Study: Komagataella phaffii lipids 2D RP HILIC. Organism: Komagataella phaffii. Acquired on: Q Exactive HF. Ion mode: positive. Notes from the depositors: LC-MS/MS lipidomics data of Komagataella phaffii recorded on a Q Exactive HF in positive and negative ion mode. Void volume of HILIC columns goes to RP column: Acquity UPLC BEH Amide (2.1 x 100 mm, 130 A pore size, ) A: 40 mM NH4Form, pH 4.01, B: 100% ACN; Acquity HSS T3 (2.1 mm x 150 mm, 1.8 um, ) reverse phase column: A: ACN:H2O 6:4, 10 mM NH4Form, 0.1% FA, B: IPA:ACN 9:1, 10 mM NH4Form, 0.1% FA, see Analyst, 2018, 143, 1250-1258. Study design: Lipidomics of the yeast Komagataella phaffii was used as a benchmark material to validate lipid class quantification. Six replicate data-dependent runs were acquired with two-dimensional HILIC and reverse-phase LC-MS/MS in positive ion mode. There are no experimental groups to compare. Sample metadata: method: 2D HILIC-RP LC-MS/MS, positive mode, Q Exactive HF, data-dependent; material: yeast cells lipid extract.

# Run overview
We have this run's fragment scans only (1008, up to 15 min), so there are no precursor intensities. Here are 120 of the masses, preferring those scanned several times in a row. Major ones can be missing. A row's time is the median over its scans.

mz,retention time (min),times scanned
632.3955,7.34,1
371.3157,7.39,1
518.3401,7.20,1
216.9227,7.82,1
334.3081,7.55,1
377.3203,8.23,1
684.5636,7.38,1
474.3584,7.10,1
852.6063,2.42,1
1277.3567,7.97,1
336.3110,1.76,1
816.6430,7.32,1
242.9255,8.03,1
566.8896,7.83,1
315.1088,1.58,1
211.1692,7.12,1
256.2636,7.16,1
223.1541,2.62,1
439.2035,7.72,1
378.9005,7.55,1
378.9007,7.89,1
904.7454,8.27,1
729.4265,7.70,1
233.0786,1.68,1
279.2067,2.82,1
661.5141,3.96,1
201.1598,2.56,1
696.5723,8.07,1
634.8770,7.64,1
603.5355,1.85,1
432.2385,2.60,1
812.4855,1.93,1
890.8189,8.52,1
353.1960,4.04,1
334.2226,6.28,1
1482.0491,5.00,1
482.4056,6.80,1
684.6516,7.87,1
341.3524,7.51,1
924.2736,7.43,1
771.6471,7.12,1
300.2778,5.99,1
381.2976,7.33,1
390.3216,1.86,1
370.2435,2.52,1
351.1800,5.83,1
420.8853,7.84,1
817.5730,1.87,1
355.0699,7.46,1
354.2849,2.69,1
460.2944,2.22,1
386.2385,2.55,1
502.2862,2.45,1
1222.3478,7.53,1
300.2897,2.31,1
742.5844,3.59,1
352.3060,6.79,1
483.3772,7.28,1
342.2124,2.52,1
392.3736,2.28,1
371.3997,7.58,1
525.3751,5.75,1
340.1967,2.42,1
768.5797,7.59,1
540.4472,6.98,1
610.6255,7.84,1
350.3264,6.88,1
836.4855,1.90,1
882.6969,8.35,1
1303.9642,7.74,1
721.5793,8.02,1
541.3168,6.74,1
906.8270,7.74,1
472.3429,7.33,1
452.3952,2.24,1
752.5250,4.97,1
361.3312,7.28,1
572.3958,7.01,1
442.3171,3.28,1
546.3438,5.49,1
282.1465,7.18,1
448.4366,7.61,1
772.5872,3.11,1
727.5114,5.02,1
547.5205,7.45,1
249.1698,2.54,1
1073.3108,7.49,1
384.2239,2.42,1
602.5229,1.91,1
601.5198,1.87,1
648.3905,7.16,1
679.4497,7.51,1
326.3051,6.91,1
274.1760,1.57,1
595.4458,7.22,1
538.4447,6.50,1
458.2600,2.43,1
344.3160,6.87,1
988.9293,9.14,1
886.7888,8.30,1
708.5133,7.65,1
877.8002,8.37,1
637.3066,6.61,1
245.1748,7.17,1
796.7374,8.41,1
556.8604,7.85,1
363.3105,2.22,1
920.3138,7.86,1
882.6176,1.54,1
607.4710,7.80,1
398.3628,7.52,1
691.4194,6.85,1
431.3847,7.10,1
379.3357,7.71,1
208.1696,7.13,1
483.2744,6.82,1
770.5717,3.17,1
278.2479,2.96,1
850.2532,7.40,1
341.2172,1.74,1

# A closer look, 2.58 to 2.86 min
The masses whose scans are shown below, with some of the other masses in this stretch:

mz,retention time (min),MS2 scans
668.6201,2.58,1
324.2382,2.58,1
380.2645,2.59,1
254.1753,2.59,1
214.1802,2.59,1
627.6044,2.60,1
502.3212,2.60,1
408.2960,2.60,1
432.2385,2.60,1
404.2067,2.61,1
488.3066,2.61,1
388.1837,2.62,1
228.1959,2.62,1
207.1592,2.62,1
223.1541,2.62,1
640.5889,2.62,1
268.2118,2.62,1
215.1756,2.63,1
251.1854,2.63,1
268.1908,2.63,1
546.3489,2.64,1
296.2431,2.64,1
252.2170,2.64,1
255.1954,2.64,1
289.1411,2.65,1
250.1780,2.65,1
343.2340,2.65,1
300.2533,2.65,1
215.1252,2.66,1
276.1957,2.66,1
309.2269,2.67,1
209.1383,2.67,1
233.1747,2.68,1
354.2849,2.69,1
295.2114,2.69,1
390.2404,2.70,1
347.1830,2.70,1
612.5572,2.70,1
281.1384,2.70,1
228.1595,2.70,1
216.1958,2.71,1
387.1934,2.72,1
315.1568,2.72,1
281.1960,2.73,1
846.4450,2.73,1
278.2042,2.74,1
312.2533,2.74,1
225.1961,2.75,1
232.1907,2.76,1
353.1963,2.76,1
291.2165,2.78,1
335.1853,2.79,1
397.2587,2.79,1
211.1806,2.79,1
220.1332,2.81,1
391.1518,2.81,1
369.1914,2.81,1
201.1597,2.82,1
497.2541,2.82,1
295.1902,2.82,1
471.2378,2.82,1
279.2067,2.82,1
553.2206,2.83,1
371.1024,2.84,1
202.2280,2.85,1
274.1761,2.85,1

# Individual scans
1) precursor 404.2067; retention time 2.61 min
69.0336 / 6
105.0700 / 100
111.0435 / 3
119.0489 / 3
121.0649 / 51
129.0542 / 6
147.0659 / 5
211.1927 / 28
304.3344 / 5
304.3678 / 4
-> The ion is C22H30NO6+. Confidence 1.00.
Assigned peaks:
- 69.0336: C4H5O+
- 105.0700: C8H9+
- 121.0649: C8H9O+
- 129.0542: C6H9O3+
- 147.0659: C6H11O4+

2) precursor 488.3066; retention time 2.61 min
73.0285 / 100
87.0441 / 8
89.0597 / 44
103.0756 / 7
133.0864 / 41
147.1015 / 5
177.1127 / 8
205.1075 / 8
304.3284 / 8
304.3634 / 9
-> The ion is C21H46NO11+. Confidence 0.96.
Possible structures (probability):
- CCOC(=O)CCOCCOCCOCCOCCOCCOCCOCCOCCO as [M+NH4]+: 27%
- OCCOCCOCCOCCOCCOCCOCCOCCOCCOCC1CO1 as [M+NH4]+: 7%
- NCOCCOCCOCCOCCOCCOCCOCCOCCOCCOCCO as [M+H]+: 3%
- O=CCCOCCOCCOCCOCCOCCOCCOCCOCCOCCO as [M+NH4]+ (in silico): 3%
- something else: 60%
Assigned peaks:
- 73.0285: C3H5O2+
- 87.0441: C4H7O2+
- 89.0597: C4H9O2+
- 103.0756: C5H11O2+
- 133.0864: C6H13O3+
- 147.1015: C7H15O3+
- 177.1127: C8H17O4+
- 205.1075: C9H17O5+

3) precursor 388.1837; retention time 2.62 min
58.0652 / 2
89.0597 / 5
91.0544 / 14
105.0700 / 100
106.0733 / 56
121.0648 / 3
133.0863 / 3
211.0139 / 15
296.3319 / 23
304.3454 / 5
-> Fragments with one fitting formula: 105.0700 C8H9+, 91.0544 C7H7+, 89.0597 C4H9O2+. Formula: undetermined. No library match.

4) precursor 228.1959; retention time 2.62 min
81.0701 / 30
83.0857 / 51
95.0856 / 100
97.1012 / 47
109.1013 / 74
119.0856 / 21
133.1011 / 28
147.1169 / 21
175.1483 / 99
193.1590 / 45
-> The ion is C13H26NO2+. Confidence 1.00. Likely class: Fatty Acyls.
Assigned peaks:
- 81.0701: C6H9+ (C7H17NO2 lost)
- 83.0857: C6H11+ (C7H15NO2 lost)
- 95.0856: C7H11+ (C6H15NO2 lost)
- 97.1012: C7H13+ (C6H13NO2 lost)
- 109.1013: C8H13+ (C5H13NO2 lost)
- 119.0856: C9H11+
- 133.1011: C10H13+
- 147.1169: C11H15+
- 175.1483: C13H19+ (2 H2O + NH3 lost)
- 193.1590: C13H21O+ (H2O + NH3 lost)

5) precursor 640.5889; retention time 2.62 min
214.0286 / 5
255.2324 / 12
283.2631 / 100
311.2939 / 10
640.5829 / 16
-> Tentative composition C39H78NO5+.
Assigned peaks:
- 255.2324: C16H31O2+
- 283.2631: C18H35O2+
- 311.2939: C20H39O2+
- 640.5829: C39H78NO5+ precursor

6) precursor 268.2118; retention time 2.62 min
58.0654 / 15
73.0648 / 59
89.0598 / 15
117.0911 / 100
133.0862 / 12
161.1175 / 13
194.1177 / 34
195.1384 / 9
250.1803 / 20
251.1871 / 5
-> Tentative composition C12H30NO5+. Another ion of the same compound would help confirm this. Confidence 0.84.
Assigned peaks:
- 73.0648: C4H9O+
- 89.0598: C4H9O2+
- 117.0911: C6H13O2+
- 133.0862: C6H13O3+

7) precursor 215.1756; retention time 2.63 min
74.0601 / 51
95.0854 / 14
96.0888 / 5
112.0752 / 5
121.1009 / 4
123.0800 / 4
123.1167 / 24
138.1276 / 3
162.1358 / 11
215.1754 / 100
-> C11H23N2O2+; most likely C11H22N2O2 as [M+H]+. No structure assigned. Confidence 0.75.
Possible structures for C11H22N2O2 [M+H]+ (probability):
- N-(1-hydroxy-2,2,6,6-tetramethylpiperidin-4-yl)acetamide, CC(=O)NC1CC(C)(C)N(O)C(C)(C)C1: 34%
- something else: 66%
Assigned peaks:
- 74.0601: C3H8NO+ (C8H15NO lost)
- 95.0854: C7H11+ (C4H12N2O2 lost)
- 112.0752: C6H10NO+ (C5H13NO lost)
- 121.1009: C9H13+
- 123.0800: C8H11O+
- 123.1167: C9H15+ (C2H8N2O2 lost)
- 138.1276: C9H16N+ (C2H7NO2 lost)
- 215.1754: C11H23N2O2+ precursor

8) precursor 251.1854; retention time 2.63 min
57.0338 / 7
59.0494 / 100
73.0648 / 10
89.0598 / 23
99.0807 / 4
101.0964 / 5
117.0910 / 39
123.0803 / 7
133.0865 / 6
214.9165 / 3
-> Tentatively Tetrapropylene glycol, CC(O)COC(C)COC(C)COC(C)CO (C12H26O5, [M+H]+). Confidence 0.50.
Possible structures for C12H26O5 [M+H]+ (probability):
- Tetrapropylene glycol, CC(O)COC(C)COC(C)COC(C)CO: 50%
- CC(O)COCC(C)OC(C)COCC(C)O: 7%
- 1-[2-[2-(2-hydroxypropoxy)propoxy]propoxy]propan-2-ol, CC(O)COCC(C)OCC(C)OCC(C)O: 6%
- 3-[3-[3-(3-hydroxypropoxy)propoxy]propoxy]propan-1-ol, OCCCOCCCOCCCOCCCO: 4%
- something else: 33%
Assigned peaks:
- 57.0338: C3H5O+
- 59.0494: C3H7O+ (C9H20O4 lost)
- 73.0648: C4H9O+ (C8H18O4 lost)
- 89.0598: C4H9O2+ (C8H18O3 lost)
- 101.0964: C6H13O+ (C6H14O4 lost)
- 117.0910: C6H13O2+ (C6H14O3 lost)
- 123.0803: C8H11O+
- 133.0865: C6H13O3+ (C6H14O2 lost)

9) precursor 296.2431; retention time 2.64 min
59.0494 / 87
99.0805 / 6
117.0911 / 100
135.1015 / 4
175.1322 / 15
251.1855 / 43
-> C14H34NO5+; most likely C14H30O5 as [M+NH4]+. No structure assigned. Confidence 0.70.
Possible structures for C14H30O5 [M+NH4]+ (probability):
- CCOCC(C)OCC(C)OCC(C)OCC(C)O: 27%
- 2-[2-[2-(2-ethoxypropoxy)propoxy]propoxy]propan-1-ol, CCOC(C)COC(C)COC(C)COC(C)CO: 8%
- CCOCCCOCCCOCCCOCCCO (in silico): 3%
- something else: 62%
Assigned peaks:
- 59.0494: C3H7O+
- 99.0805: C6H11O+
- 117.0911: C6H13O2+
- 135.1015: C6H15O3+ (C8H19NO2 lost)
- 251.1855: C12H27O5+ (C2H7N lost)

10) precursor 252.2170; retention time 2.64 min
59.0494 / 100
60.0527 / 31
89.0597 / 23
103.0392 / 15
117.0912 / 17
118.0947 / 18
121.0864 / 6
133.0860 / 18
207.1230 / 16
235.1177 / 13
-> Tentative composition C12H30NO4+. Confidence 0.51.
Assigned peaks:
- 59.0494: C3H7O+
- 89.0597: C4H9O2+
- 103.0392: C4H7O3+
- 117.0912: C6H13O2+
- 121.0864: C5H13O3+ (C7H17NO lost)
- 133.0860: C6H13O3+

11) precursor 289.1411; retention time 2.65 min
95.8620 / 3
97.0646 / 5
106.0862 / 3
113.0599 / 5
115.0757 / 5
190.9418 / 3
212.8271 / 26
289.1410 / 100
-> Comes out with scan 8, and together they fit one molecule, C12H26O5, as [M+H]+ there and [M+K]+ here. Going by this scan only: Tentative composition C15H22NaO4+. A better scan would help confirm this.

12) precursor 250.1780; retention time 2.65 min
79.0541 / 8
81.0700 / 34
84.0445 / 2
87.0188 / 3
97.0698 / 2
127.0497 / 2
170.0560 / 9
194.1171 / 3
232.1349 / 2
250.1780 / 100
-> [M+Na]+ of C13H25NO2; a weak lead is 13-aminotridec-8-enoic acid, NCCCCC=CCCCCCCC(=O)O or something close to it. Another ion of the same compound would help confirm this. Confidence 0.62.
Assigned peaks:
- 79.0541: C6H7+
- 81.0700: C6H9+ (C7H16NNaO2 lost)
- 84.0445: C4H6NO+ (C9H19NaO lost)
- 250.1780: C13H25NNaO2+ precursor

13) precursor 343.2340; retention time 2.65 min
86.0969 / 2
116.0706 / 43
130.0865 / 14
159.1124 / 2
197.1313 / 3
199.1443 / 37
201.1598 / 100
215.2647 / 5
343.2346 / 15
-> Formula candidates: C16H31N4O4+ 0.73. Top candidate: [M+H]+ of C16H30N4O4. Assuming C16H31N4O4+: fragment formulas: 201.1598 C10H21N2O2+, 199.1443 C10H19N2O2+, 130.0865 C6H12NO2+, 116.0706 C5H10NO2+. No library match.

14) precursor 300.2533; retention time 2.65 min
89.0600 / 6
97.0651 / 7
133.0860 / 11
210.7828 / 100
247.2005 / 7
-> Tentative composition C17H34NO3+. Some main peaks are unassigned, so the spectrum may be mixed.

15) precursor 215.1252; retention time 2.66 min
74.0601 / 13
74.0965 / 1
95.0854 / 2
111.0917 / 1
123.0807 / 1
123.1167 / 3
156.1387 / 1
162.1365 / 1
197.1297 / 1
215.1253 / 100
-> Fragments with one fitting formula: 111.0917 C6H11N2+, 74.0965 C4H12N+. Formula candidates: C7H15N6O2+ 0.08. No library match.

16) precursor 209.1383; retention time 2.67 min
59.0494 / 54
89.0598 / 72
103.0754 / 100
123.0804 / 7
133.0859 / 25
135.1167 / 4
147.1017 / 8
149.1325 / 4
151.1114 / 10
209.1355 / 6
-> [M+H]+ of C9H20O5, probably COCCOCCOCCOCCO. Confidence 0.81. Likely class: Organooxygen compounds.
Possible structures for C9H20O5 [M+H]+ (probability):
- COCCOCCOCCOCCO: 81%
- something else: 19%
Assigned peaks:
- 59.0494: C3H7O+ (C6H14O4 lost)
- 89.0598: C4H9O2+ (C5H12O3 lost)
- 103.0754: C5H11O2+ from *CCOCCOC
- 123.0804: C8H11O+
- 133.0859: C6H13O3+ (C3H8O2 lost)
- 147.1017: C7H15O3+ from *CCOCCOCCOC

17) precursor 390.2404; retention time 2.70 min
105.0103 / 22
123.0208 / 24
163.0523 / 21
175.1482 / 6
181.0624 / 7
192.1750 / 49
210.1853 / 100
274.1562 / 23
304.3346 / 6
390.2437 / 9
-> Formula candidates: C19H37NO5P+ 0.26. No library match.

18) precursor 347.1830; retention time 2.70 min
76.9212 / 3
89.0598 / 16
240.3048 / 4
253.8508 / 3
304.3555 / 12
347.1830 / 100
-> Tentative composition C15H32KO6+. Another ion of the same compound would help confirm this.

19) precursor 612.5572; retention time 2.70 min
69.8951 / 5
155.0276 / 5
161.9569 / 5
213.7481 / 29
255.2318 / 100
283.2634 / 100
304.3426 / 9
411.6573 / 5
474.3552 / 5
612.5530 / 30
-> The ion is C37H74NO5+. A better scan would help confirm this. Confidence 0.96.
Assigned peaks:
- 255.2318: C16H31O2+
- 283.2634: C18H35O2+
- 612.5530: C37H74NO5+ precursor

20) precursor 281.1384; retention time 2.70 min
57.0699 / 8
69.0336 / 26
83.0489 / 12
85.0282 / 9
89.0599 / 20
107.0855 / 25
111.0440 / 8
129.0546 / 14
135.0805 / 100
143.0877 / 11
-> The ion is C15H21O5+. Confidence 1.00.
Possible structures for C15H22O6 [M+H-H2O]+ (probability):
- Cc1ccc(C2OC(CO)C(O)C(C(O)CO)O2)cc1C: 27%
- Cc1ccc(C2OCC(O)C(C(O)C(O)CO)O2)cc1C: 9%
- Cc1ccc(C2OCC(O)C(C(O)C(O)CO)O2)c(C)c1: 7%
- something else: 57%
Assigned peaks:
- 57.0699: C4H9+
- 69.0336: C4H5O+
- 83.0489: C5H7O+ (C10H14O4 lost)
- 85.0282: C4H5O2+ (C11H16O3 lost)
- 89.0599: C4H9O2+ (C11H12O3 lost)
- 107.0855: C8H11+ (C7H10O5 lost)
- 111.0440: C6H7O2+ (C9H14O3 lost)
- 129.0546: C6H9O3+ (C9H12O2 lost)
- 135.0805: C9H11O+ (C6H10O4 lost)

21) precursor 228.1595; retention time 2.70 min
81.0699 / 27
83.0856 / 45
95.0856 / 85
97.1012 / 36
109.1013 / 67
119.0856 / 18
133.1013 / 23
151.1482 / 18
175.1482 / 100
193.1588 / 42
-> The ion is C12H22NO3+. Confidence 0.97.
Assigned peaks:
- 81.0699: C6H9+ (C6H13NO3 lost)
- 83.0856: C6H11+ (C6H11NO3 lost)
- 95.0856: C7H11+ (C5H11NO3 lost)
- 97.1012: C7H13+ (C5H9NO3 lost)
- 109.1013: C8H13+ (C4H9NO3 lost)
- 119.0856: C9H11+
- 133.1013: C10H13+
- 151.1482: C11H19+ (CH3NO3 lost)

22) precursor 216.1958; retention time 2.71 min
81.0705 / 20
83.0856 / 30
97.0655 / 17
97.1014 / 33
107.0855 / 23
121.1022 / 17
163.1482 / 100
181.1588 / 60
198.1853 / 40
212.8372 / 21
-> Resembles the [M+H]+ spectrum of 3-hydroxylauric acid (CCCCCCCCCC(O)CC(=O)O, m/z 217.1798); the precursor differs by +HN -O. So [M+H]+ of C12H25NO2. Likely change: O replaced by NH (such as acid to amide). The link is tentative.
Assigned peaks:
- 81.0705: C6H9+
- 83.0856: C6H11+ (C6H15NO2 lost)
- 97.0655: C6H9O+
- 97.1014: C7H13+ (C5H13NO2 lost)
- 107.0855: C8H11+
- 121.1022: C9H13+
- 163.1482: C12H19+ (2 H2O + NH3 lost)
- 181.1588: C12H21O+ (H2O + NH3 lost)
- 198.1853: C12H24NO+ (H2O lost)

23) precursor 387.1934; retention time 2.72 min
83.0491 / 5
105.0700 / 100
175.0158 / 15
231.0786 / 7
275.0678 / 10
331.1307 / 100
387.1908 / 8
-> Losses from the precursor: C4H8 to 331.1307. Formula candidates: C19H32O6P+ 0.56; C24H28NaO3+ 0.10. Top candidate: [M+H]+ of C19H31O6P. Assuming C19H32O6P+: peaks explained: 331.1307 C15H24O6P+, 275.0678 C11H16O6P+, 231.0786 C10H16O4P+, 175.0158 C6H8O4P+, 105.0700 C8H9+, 83.0491 C5H7O+. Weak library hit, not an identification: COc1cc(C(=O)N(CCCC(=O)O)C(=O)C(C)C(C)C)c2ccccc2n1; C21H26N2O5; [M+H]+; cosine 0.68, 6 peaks.

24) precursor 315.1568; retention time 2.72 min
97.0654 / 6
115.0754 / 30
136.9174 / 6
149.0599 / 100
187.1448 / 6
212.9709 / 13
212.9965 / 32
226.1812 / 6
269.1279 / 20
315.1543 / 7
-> Fragments with one fitting formula: 115.0754 C6H11O2+, 97.0654 C6H9O+. Formula: undetermined. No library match.

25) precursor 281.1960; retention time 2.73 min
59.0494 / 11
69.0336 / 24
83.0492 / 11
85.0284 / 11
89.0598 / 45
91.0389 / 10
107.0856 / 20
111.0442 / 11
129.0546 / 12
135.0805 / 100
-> Formula candidates: C13H29O6+ 0.73. Top candidate: [M+H]+ of C13H28O6. Assuming C13H29O6+: fragments: 135.0805 C9H11O+, 129.0546 C6H9O3+, 111.0442 C6H7O2+, 107.0856 C8H11+, 91.0389 C3H7O3+, 89.0598 C4H9O2+, 85.0284 C4H5O2+, 83.0492 C5H7O+, 69.0336 C4H5O+, 59.0494 C3H7O+. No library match.

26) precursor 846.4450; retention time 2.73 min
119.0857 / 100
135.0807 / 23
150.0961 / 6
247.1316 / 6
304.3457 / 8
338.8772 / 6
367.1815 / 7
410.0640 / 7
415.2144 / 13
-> Tentative composition C48H64NO12+. Another ion of the same compound would help confirm this. Confidence 0.68.
Assigned peaks:
- 119.0857: C9H11+
- 135.0807: C9H11O+
- 415.2144: C27H29NO3+•

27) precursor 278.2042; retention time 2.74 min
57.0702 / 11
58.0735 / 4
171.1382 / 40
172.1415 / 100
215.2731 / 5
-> Fragments with one fitting formula: 57.0702 C4H9+. Formula: undetermined. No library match.

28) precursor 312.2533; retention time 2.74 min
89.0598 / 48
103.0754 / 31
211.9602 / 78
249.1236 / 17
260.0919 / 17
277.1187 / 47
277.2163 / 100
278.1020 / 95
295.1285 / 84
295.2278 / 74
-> C18H34NO3+; most likely C18H30O3 as [M+NH4]+. No structure assigned.

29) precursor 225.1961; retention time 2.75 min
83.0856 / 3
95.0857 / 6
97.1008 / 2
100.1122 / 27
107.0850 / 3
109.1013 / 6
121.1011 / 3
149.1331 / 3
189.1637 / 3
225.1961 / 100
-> Dicyclohexylurea, O=C(NC1CCCCC1)NC1CCCCC1; C13H24N2O, [M+H]+. No standard was run. Confidence 0.91.
Possible structures for C13H24N2O [M+H]+ (probability):
- Dicyclohexylurea, O=C(NC1CCCCC1)NC1CCCCC1: 91%
- something else: 9%
Assigned peaks:
- 83.0856: C6H11+ from *C1CCCCC1
- 95.0857: C7H11+ (C6H14N2O lost)
- 97.1008: C7H13+ (C6H12N2O lost)
- 100.1122: C6H14N+ from *NC1CCCCC1
- 107.0850: C8H11+ (C5H14N2O lost)
- 109.1013: C8H13+ (C5H12N2O lost)
- 121.1011: C9H13+ (C4H12N2O lost)
- 149.1331: C11H17+ (C2H8N2O lost)
- 225.1961: C13H25N2O+ precursor

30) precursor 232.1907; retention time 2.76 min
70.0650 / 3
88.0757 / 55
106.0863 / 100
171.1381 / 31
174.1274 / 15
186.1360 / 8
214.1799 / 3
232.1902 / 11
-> [M+H]+ of C12H25NO3, probably N,N-bis(2-hydroxyethyl)octanamide, CCCCCCCC(=O)N(CCO)CCO. Confidence 0.77.
Possible structures for C12H25NO3 [M+H]+ (probability):
- N,N-bis(2-hydroxyethyl)octanamide, CCCCCCCC(=O)N(CCO)CCO: 77%
- something else: 23%
Assigned peaks:
- 88.0757: C4H10NO+ (C8H16O2 lost)
- 106.0863: C4H12NO2+ from *N(CCO)CCO
- 171.1381: C10H19O2+ (C2H7NO lost)
- 232.1902: C12H26NO3+ precursor

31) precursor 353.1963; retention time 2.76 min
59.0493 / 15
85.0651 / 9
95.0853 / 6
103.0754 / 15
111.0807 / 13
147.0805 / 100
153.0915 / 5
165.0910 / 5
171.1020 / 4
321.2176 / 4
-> C19H29O6+; most likely C19H28O6 as [M+H]+. No structure assigned. Confidence 0.85.
Assigned peaks:
- 59.0493: C3H7O+
- 85.0651: C5H9O+
- 95.0853: C7H11+
- 103.0754: C5H11O2+
- 111.0807: C7H11O+
- 147.0805: C10H11O+
- 153.0915: C9H13O2+
- 165.0910: C10H13O2+ (C9H16O4 lost)
- 171.1020: C9H15O3+ (C10H14O3 lost)

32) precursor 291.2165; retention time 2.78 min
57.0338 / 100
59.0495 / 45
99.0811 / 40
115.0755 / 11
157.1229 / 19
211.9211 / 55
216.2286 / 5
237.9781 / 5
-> C15H31O5+; most likely C15H30O5 as [M+H]+. No structure assigned. Confidence 0.95. Likely class: Organooxygen compounds.
Assigned peaks:
- 57.0338: C3H5O+
- 59.0495: C3H7O+
- 99.0811: C6H11O+ (C9H20O4 lost)
- 115.0755: C6H11O2+ (C9H20O3 lost)
- 157.1229: C9H17O2+ (C6H14O3 lost)

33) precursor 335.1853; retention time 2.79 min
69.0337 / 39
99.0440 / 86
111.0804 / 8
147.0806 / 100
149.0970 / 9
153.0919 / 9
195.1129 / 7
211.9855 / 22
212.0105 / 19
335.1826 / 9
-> Fragments with one fitting formula: 149.0970 C10H13O+, 99.0440 C5H7O2+, 69.0337 C4H5O+. Formula candidates: C19H27O5+ 0.33. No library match.

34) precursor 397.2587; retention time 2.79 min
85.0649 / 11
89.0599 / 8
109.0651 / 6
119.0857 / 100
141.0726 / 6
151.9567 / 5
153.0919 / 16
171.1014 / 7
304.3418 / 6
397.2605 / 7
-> Formula candidates: C22H37O6+ 0.81. Top candidate: [M+H]+ of C22H36O6. Assuming C22H37O6+: peaks explained: 171.1014 C9H15O3+, 153.0919 C9H13O2+, 119.0857 C9H11+, 109.0651 C7H9O+, 85.0649 C5H9O+. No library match.

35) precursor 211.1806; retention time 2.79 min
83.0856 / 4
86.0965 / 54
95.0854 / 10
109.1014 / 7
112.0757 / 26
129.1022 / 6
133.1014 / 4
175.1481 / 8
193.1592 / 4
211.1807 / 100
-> [M+H]+ of C12H22N2O; a weak lead is N-cyclohexylpiperidine-1-carboxamide, O=C(NC1CCCCC1)N1CCCCC1 or something close to it. Confidence 0.50.
Possible structures for C12H22N2O [M+H]+ (probability):
- N-cyclohexylpiperidine-1-carboxamide, O=C(NC1CCCCC1)N1CCCCC1: 27%
- something else: 73%
Assigned peaks:
- 83.0856: C6H11+ (C6H12N2O lost)
- 86.0965: C5H12N+ (C7H11NO lost)
- 95.0854: C7H11+ (C5H12N2O lost)
- 109.1014: C8H13+ (C4H10N2O lost)
- 112.0757: C6H10NO+ (C6H13N lost)
- 129.1022: C6H13N2O+ (C6H10 lost)
- 133.1014: C10H13+
- 211.1807: C12H23N2O+ precursor

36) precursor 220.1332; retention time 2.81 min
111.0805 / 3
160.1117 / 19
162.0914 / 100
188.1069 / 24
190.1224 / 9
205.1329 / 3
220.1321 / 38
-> The ion is C13H18NO2+. Confidence 0.93.
Assigned peaks:
- 160.1117: C11H14N+ (C2H4O2 lost)
- 162.0914: C10H12NO+ (C3H6O lost)
- 188.1069: C12H14NO+ (CH4O lost)
- 190.1224: C12H16NO+ (CH2O lost)
- 220.1321: C13H18NO2+ precursor

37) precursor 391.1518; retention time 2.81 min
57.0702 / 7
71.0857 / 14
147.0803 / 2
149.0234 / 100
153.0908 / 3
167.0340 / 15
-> Appears at about the same time as scan 31, and together they fit one molecule, C19H28O6, as [M+H]+ there and [M+K]+ here. The ion is then C19H28KO6+.
Assigned peaks:
- 57.0702: C4H9+
- 71.0857: C5H11+
- 149.0234: C8H5O3+
- 167.0340: C8H7O4+

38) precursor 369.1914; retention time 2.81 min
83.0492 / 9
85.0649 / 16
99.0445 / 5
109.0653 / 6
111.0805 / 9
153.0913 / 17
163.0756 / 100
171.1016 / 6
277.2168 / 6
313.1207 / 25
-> Formula candidates: C19H29O7+ 0.69. Top candidate: [M+H]+ of C19H28O7. Assuming C19H29O7+: assigned ions: 171.1016 C9H15O3+, 163.0756 C10H11O2+, 153.0913 C9H13O2+, 111.0805 C7H11O+, 109.0653 C7H9O+, 99.0445 C5H7O2+, 85.0649 C5H9O+, 83.0492 C5H7O+. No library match.

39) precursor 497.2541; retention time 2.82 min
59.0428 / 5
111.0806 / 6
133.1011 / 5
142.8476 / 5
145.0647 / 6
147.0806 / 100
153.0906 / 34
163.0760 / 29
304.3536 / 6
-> Tentative composition C29H37O7+. Confidence 0.74.
Assigned peaks:
- 111.0806: C7H11O+
- 133.1011: C10H13+
- 145.0647: C10H9O+
- 147.0806: C10H11O+
- 153.0906: C9H13O2+
- 163.0760: C10H11O2+

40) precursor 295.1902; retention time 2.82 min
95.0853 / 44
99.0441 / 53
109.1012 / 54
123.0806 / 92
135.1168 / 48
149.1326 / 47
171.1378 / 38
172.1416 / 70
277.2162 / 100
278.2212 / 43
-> Tentative composition C17H27O4+. Confidence 0.73.
Assigned peaks:
- 95.0853: C7H11+
- 99.0441: C5H7O2+ (C12H20O2 lost)
- 109.1012: C8H13+ (C9H14O4 lost)
- 123.0806: C8H11O+ (C9H16O3 lost)
- 135.1168: C10H15+ (C7H12O4 lost)
- 149.1326: C11H17+ (C6H10O4 lost)
- 171.1378: C10H19O2+ (C7H8O2 lost)

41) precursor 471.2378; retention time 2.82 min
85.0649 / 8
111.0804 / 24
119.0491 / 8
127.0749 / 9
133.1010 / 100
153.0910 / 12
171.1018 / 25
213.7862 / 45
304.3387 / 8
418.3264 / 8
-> Fragments with one fitting formula: 171.1018 C9H15O3+, 133.1010 C10H13+, 111.0804 C7H11O+, 85.0649 C5H9O+. Formula: undetermined. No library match.

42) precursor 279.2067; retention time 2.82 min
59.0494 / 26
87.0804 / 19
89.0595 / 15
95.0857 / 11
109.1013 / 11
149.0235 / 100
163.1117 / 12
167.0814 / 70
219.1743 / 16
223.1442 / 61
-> Losses from the precursor: C4H8 to 223.1442. Fragments with one fitting formula: 109.1013 C8H13+, 95.0857 C7H11+, 89.0595 C4H9O2+, 87.0804 C5H11O+, 59.0494 C3H7O+. Formula: undetermined. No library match.

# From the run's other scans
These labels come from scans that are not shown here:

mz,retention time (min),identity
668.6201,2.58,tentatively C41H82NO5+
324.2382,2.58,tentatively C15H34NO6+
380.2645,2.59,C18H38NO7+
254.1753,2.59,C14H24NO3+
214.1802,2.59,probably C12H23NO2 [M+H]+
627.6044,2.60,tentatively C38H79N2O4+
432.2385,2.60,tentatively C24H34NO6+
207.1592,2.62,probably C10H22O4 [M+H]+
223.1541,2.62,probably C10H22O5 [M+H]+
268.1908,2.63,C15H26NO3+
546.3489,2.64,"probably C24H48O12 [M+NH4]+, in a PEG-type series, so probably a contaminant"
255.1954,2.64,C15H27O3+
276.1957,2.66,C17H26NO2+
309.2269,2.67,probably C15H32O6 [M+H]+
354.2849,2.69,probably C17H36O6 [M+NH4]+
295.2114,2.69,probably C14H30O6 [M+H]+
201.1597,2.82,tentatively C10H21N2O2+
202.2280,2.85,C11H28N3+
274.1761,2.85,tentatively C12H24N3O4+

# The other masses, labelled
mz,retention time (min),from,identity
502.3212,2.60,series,"likely a PEG-type polymer or detergent, one of a series 44.026 Da apart in neutral mass"
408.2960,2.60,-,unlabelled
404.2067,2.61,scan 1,C22H30NO6+
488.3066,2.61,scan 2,C21H46NO11+
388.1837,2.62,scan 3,unlabelled
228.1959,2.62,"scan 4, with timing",probably [M+H]+ of the molecule that gives 250.1780 (tentatively 13-aminotridec-8-enoic acid or an isomer)
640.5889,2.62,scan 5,tentatively C39H78NO5+
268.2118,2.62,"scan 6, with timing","probably [M+NH4]+ of the molecule that gives 251.1854 (tentatively Tetrapropylene glycol), usually a lab contaminant"
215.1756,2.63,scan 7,probably C11H22N2O2 [M+H]+
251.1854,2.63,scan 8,"tentatively Tetrapropylene glycol, C12H26O5 [M+H]+, usually a lab contaminant"
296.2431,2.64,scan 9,probably C14H30O5 [M+NH4]+
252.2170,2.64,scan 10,tentatively C12H30NO4+
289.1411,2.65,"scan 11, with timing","tentatively C15H22NaO4+, though it may just be [M+K]+ of the molecule that gives 251.1854 (tentatively Tetrapropylene glycol), usually a lab contaminant"
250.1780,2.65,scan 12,"tentatively 13-aminotridec-8-enoic acid or an isomer, C13H25NO2 [M+Na]+"
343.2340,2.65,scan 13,unlabelled
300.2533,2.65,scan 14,tentatively C17H34NO3+ (the spectrum may be mixed)
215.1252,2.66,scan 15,unlabelled
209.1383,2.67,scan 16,"likely COCCOCCOCCOCCO, C9H20O5 [M+H]+, usually a lab contaminant"
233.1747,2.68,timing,"probably [M+H-H2O]+ of the molecule that gives 251.1854 (tentatively Tetrapropylene glycol), usually a lab contaminant"
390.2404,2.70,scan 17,unlabelled
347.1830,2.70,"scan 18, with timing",probably [M+K]+ of the molecule that gives 309.2269 (C15H32O6)
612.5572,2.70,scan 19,probably C37H74NO5+
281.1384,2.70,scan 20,C15H21O5+
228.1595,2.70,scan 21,C12H22NO3+
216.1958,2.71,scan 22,probably C12H25NO2 [M+H]+
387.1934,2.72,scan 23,unlabelled
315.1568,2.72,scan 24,unlabelled
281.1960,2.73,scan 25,unlabelled
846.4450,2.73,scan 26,tentatively C48H64NO12+
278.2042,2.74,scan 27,unlabelled
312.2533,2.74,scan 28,probably C18H30O3 [M+NH4]+
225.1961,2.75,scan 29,"Dicyclohexylurea, C13H24N2O [M+H]+, usually a lab contaminant"
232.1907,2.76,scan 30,"likely N,N-bis(2-hydroxyethyl)octanamide, C12H25NO3 [M+H]+, usually a lab contaminant"
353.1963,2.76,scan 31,probably C19H28O6 [M+H]+
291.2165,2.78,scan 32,probably C15H30O5 [M+H]+
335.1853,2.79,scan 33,unlabelled
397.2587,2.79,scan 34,unlabelled
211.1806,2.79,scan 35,"tentatively N-cyclohexylpiperidine-1-carboxamide or an isomer, C12H22N2O [M+H]+, usually a lab contaminant"
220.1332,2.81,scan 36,C13H18NO2+
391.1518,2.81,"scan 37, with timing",probably [M+K]+ of the molecule that gives 353.1963 (C19H28O6)
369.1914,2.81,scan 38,unlabelled
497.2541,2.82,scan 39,tentatively C29H37O7+
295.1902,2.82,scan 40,tentatively C17H27O4+
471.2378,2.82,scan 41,unlabelled
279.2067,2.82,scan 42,unlabelled
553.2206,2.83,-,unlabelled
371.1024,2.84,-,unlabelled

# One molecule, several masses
- At 2.63 min, 3 masses probably come from one molecule, tentatively Tetrapropylene glycol (C12H26O5), usually a lab contaminant: 251.1854 [M+H]+, 268.2118 [M+NH4]+ and 233.1747 [M+H-H2O]+.
- At 2.65 min, 2 masses probably come from one molecule, tentatively 13-aminotridec-8-enoic acid or an isomer (C13H25NO2): 250.1780 [M+Na]+ and 228.1959 [M+H]+.
- At 2.67 min, 2 masses probably come from one molecule, C15H32O6: 309.2269 [M+H]+ and 347.1830 [M+K]+.
- At 2.76 min, 2 masses probably come from one molecule, C19H28O6: 353.1963 [M+H]+ and 391.1518 [M+K]+.